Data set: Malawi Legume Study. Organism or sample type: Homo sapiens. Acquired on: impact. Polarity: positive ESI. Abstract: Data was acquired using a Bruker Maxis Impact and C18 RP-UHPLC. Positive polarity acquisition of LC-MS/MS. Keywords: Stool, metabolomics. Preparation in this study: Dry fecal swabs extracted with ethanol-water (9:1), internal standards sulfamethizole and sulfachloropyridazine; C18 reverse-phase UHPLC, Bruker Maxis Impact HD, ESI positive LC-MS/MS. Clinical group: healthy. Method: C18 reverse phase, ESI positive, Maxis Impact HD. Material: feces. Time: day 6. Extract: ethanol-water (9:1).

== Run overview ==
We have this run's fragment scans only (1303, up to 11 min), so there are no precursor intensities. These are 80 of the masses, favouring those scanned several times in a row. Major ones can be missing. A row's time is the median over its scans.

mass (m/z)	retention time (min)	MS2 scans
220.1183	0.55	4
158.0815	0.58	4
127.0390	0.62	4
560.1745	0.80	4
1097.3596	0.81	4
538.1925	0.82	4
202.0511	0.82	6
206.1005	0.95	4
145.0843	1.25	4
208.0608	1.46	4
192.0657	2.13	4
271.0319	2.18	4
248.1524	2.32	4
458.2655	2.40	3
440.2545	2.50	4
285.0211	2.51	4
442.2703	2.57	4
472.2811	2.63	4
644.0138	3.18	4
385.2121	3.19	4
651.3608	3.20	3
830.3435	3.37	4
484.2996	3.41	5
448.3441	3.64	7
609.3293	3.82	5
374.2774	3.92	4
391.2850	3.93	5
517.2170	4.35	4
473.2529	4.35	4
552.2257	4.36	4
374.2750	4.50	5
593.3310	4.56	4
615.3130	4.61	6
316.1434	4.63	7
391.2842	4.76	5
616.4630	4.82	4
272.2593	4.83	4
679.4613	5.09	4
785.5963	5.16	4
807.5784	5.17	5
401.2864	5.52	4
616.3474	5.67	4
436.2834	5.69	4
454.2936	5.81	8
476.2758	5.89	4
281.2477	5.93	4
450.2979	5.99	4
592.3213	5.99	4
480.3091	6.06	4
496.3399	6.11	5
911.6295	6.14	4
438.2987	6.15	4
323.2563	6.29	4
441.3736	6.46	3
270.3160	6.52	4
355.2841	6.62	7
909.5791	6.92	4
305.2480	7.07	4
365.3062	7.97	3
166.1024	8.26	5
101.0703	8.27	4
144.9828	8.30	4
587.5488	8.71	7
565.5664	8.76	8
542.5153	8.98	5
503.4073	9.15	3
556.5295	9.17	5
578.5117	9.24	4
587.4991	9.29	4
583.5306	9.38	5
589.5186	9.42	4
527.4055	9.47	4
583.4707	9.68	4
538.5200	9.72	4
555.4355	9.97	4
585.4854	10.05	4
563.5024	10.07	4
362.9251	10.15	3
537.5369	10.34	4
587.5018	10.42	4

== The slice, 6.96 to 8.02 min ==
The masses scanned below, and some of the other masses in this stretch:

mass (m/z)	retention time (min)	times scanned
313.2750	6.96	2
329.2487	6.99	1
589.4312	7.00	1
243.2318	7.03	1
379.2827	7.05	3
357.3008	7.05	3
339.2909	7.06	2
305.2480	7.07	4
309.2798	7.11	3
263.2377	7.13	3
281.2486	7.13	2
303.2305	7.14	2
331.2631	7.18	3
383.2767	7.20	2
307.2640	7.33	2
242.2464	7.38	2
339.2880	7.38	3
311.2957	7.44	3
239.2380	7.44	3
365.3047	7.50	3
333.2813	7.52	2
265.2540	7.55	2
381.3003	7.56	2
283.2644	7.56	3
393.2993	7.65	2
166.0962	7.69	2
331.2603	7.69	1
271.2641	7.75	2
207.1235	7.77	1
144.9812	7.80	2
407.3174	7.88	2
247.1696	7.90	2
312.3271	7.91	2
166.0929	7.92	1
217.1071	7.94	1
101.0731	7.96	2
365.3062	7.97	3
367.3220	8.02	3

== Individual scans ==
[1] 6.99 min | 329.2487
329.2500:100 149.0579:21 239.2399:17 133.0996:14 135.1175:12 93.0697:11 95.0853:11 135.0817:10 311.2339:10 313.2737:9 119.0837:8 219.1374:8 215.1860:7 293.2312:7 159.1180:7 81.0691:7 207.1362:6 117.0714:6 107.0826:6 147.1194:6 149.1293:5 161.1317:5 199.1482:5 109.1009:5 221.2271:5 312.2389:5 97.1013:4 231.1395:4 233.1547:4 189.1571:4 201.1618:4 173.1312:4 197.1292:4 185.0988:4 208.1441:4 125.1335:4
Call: The ion is C22H33O2+.
Annotated peaks:
- 81.0691: C6H9+
- 93.0697: C7H9+
- 95.0853: C7H11+
- 97.1013: C7H13+
- 109.1009: C8H13+
- 117.0714: C9H9+
- 119.0837: C9H11+
- 125.1335: C9H17+
- 133.0996: C10H13+ (C12H20O2 lost)
- 135.0817: C9H11O+ (C13H22O lost)
- 135.1175: C10H15+ (C12H18O2 lost)
- 149.0579: C9H9O2+ (C13H24 lost)
- 159.1180: C12H15+ (C10H18O2 lost)
- 161.1317: C12H17+ (C10H16O2 lost)
- 173.1312: C13H17+ (C9H16O2 lost)
- 199.1482: C15H19+ (C7H14O2 lost)
- 201.1618: C15H21+ (C7H12O2 lost)
- 207.1362: C13H19O2+ (C9H14 lost)
- 219.1374: C14H19O2+ (C8H14 lost)
- 221.2271: C16H29+ (C6H4O2 lost)
- 231.1395: C15H19O2+ (C7H14 lost)
- 233.1547: C15H21O2+ (C7H12 lost)
- 311.2339: C22H31O+ (H2O lost)
- 329.2500: C22H33O2+ (precursor)

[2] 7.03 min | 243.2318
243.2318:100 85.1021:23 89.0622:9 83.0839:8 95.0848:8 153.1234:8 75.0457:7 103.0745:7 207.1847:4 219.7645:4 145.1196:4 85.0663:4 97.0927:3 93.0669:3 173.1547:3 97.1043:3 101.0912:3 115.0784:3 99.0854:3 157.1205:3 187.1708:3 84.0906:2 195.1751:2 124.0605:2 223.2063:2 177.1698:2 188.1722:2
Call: Likely formula C15H30O2 ([M+H]+, ion C15H31O2+). Class: Fatty Acyls.
Annotated peaks:
- 75.0457: C3H7O2+ (C12H24 lost)
- 83.0839: C6H11+ (C9H20O2 lost)
- 85.0663: C5H9O+ (C10H22O lost)
- 85.1021: C6H13+ (C9H18O2 lost)
- 95.0848: C7H11+
- 103.0745: C5H11O2+ (C10H20 lost)
- 157.1205: C9H17O2+ (C6H14 lost)
- 173.1547: C10H21O2+ (C5H10 lost)
- 187.1708: C11H23O2+ (C4H8 lost)
- 195.1751: C13H23O+
- 243.2318: C15H31O2+ (precursor)

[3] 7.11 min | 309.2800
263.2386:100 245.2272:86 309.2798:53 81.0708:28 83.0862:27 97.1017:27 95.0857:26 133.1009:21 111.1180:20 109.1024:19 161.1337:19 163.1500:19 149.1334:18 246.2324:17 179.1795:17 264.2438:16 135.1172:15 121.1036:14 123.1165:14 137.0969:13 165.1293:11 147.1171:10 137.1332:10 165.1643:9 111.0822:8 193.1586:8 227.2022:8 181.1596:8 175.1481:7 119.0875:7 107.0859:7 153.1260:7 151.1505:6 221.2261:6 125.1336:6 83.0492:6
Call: Tentatively the lipid FA 18:2 ethyl ester (C20H36O2, [M+H]+).
Annotated peaks:
- 81.0708: C6H9+
- 83.0492: C5H7O+
- 83.0862: C6H11+
- 95.0857: C7H11+
- 97.1017: C7H13+
- 107.0859: C8H11+
- 109.1024: C8H13+
- 111.0822: C7H11O+ (C13H26O lost)
- 111.1180: C8H15+ (C12H22O2 lost)
- 123.1165: C9H15+ (C11H22O2 lost)
- 125.1336: C9H17+ (C11H20O2 lost)
- 133.1009: C10H13+
- 135.1172: C10H15+ (C10H22O2 lost)
- 137.0969: C9H13O+ (C11H24O lost)
- 137.1332: C10H17+ (C10H20O2 lost)
- 147.1171: C11H15+
- 149.1334: C11H17+ (C9H20O2 lost)
- 153.1260: C10H17O+ (C10H20O lost)
- 161.1337: C12H17+
- 165.1643: C12H21+ (C8H16O2 lost)
- 179.1795: C13H23+ (C7H14O2 lost)
- 181.1596: C12H21O+ (C8H16O lost)
- 193.1586: C13H21O+ (C7H16O lost)
- 221.2261: C16H29+ (C4H8O2 lost)
- 227.2022: C14H27O2+ (C6H10 lost)
- 245.2272: C18H29+
- 263.2386: C18H31O+ (C2H6O lost)
- 309.2798: C20H37O2+ (precursor)

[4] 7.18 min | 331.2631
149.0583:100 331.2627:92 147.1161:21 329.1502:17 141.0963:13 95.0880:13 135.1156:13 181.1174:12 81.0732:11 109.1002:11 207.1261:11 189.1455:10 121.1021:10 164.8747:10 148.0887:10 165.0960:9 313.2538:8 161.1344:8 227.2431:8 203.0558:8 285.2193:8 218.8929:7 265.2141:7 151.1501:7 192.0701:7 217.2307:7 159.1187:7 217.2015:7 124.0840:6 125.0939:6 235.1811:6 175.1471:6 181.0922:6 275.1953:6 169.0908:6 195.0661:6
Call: Appears at about the same time as scan 3, and the two masses fit one molecule, C20H36O2, as [M+H]+ there and [M+Na]+ here. Without that clue: The ion is C22H35O2+.
Annotated peaks:
- 109.1002: C8H13+
- 121.1021: C9H13+
- 135.1156: C10H15+ (C12H20O2 lost)
- 147.1161: C11H15+ (C11H20O2 lost)
- 149.0583: C9H9O2+ (C13H26 lost)
- 175.1471: C13H19+ (C9H16O2 lost)
- 265.2141: C17H29O2+ (C5H6 lost)
- 285.2193: C20H29O+ (C2H6O lost)
- 313.2538: C22H33O+ (H2O lost)
- 331.2627: C22H35O2+ (precursor)

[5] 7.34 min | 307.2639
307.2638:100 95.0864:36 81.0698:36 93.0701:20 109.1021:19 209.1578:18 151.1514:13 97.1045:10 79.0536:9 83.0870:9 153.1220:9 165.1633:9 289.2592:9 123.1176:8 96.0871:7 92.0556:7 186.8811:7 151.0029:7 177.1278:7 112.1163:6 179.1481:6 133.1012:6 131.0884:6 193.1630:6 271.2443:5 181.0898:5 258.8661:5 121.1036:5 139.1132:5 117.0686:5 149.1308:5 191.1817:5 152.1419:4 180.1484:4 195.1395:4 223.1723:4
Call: The ion is C20H35O2+.
Annotated peaks:
- 79.0536: C6H7+
- 81.0698: C6H9+
- 83.0870: C6H11+
- 93.0701: C7H9+
- 95.0864: C7H11+
- 109.1021: C8H13+ (C12H22O2 lost)
- 117.0686: C9H9+
- 123.1176: C9H15+ (C11H20O2 lost)
- 133.1012: C10H13+ (C10H22O2 lost)
- 139.1132: C9H15O+ (C11H20O lost)
- 149.1308: C11H17+ (C9H18O2 lost)
- 165.1633: C12H21+ (C8H14O2 lost)
- 177.1278: C12H17O+ (C8H18O lost)
- 195.1395: C12H19O2+ (C8H16 lost)
- 271.2443: C20H31+ (2 H2O lost)
- 307.2638: C20H35O2+ (precursor)

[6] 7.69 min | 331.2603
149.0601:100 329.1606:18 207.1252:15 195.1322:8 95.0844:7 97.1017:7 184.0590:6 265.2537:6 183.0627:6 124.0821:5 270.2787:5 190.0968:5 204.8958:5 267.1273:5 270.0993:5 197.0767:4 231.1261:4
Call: Ion formula probably C22H35O2+. A better scan would help confirm this.
Annotated peaks:
- 95.0844: C7H11+
- 97.1017: C7H13+
- 149.0601: C9H9O2+ (C13H26 lost)
- 265.2537: C18H33O+ (C4H2O lost)

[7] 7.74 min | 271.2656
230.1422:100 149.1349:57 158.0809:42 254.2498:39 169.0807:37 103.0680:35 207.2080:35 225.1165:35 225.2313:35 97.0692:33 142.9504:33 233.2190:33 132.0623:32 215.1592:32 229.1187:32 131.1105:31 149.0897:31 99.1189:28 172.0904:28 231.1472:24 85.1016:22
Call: Ion formula probably C17H35O2+. A better scan would help confirm this.

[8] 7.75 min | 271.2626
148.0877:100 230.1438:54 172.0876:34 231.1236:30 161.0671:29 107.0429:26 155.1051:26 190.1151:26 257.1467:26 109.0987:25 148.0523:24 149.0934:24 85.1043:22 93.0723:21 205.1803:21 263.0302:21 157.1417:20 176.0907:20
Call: The ion is C17H35O2+. A better scan would help confirm this.

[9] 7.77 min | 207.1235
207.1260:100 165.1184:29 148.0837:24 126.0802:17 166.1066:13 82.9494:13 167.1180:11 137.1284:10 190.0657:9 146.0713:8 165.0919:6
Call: The ion is C10H15N4O+. A better scan would help confirm this.

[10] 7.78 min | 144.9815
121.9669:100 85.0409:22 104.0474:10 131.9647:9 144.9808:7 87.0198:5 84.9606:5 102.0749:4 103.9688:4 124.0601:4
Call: Ion formula probably C5H2N2NaS+. A better scan would help confirm this. Some main peaks are unassigned, so the spectrum may be mixed.

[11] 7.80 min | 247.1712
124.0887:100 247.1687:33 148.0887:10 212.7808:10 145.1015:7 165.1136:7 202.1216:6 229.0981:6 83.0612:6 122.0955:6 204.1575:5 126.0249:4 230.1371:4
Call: Ion formula probably C16H23O2+.
Annotated peaks:
- 145.1015: C11H13+ (C5H10O2 lost)
- 247.1687: C16H23O2+ (precursor)

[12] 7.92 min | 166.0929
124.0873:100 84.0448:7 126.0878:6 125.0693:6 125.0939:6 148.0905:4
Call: Likely formula C10H12O2 ([M+H]+, ion C10H13O2+). What was isolated is the M+1 isotope of that ion.

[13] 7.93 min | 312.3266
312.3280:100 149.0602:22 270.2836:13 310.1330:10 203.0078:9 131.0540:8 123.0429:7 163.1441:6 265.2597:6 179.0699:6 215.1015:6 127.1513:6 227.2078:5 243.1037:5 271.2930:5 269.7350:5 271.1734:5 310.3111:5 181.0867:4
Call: Ion formula probably C20H42NO+. A better scan would help confirm this.

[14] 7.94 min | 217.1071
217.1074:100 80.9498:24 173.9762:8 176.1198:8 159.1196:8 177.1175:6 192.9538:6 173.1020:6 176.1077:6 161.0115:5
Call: Likely inorganic or metal-containing ion. A better scan would help confirm this.

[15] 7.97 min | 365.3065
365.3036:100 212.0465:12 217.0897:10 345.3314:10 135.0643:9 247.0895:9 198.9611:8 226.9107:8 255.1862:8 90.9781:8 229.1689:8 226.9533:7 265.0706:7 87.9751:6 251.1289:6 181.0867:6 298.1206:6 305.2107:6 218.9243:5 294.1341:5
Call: Ion formula probably C21H42NaO3+. This ion alone may not settle the call.

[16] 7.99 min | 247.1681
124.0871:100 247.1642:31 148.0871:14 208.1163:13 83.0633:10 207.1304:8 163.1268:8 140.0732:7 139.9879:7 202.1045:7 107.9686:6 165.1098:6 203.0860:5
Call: Ion formula probably C16H23O2+. A better scan would help confirm this.

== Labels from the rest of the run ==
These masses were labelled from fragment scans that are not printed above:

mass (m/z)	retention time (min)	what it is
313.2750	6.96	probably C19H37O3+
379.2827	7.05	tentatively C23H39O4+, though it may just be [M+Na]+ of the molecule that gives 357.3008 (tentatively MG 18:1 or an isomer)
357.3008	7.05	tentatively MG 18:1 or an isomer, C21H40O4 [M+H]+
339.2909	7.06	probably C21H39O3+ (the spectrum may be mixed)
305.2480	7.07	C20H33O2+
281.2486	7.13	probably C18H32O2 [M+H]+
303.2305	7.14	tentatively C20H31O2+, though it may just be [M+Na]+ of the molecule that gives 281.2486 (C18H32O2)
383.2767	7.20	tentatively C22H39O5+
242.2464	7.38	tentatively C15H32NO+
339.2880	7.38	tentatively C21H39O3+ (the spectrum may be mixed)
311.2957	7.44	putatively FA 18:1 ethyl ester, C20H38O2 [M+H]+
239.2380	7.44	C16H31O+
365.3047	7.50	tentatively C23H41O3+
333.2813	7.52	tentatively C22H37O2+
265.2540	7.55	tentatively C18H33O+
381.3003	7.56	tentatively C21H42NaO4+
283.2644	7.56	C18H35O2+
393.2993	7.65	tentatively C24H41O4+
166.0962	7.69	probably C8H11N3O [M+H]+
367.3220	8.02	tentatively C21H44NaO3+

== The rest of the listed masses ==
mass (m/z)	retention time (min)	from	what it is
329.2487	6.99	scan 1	C22H33O2+
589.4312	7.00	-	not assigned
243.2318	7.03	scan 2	probably C15H30O2 [M+H]+
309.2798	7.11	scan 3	tentatively FA 18:2 ethyl ester, C20H36O2 [M+H]+
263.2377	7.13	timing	probably [M+H-H2O]+ of the molecule that gives 281.2486 (C18H32O2)
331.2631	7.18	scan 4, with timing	C22H35O2+, though it may just be [M+Na]+ of the molecule that gives 309.2798 (tentatively FA 18:2 ethyl ester)
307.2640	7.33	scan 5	C20H35O2+
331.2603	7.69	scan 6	tentatively C22H35O2+
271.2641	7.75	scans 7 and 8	tentatively C17H35O2+
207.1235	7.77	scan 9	probably C10H15N4O+
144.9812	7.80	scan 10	tentatively C5H2N2NaS+ (the spectrum may be mixed)
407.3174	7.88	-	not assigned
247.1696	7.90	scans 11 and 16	tentatively C16H23O2+
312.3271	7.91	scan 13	tentatively C20H42NO+
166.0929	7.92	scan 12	perhaps an isotope peak of C10H13O2+
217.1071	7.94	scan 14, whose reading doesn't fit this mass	not assigned
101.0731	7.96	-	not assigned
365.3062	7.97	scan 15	tentatively C21H42NaO3+

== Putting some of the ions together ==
- At 7.13 min, 2 masses probably come from one molecule, C18H32O2: 281.2486 [M+H]+ and 263.2377 [M+H-H2O]+.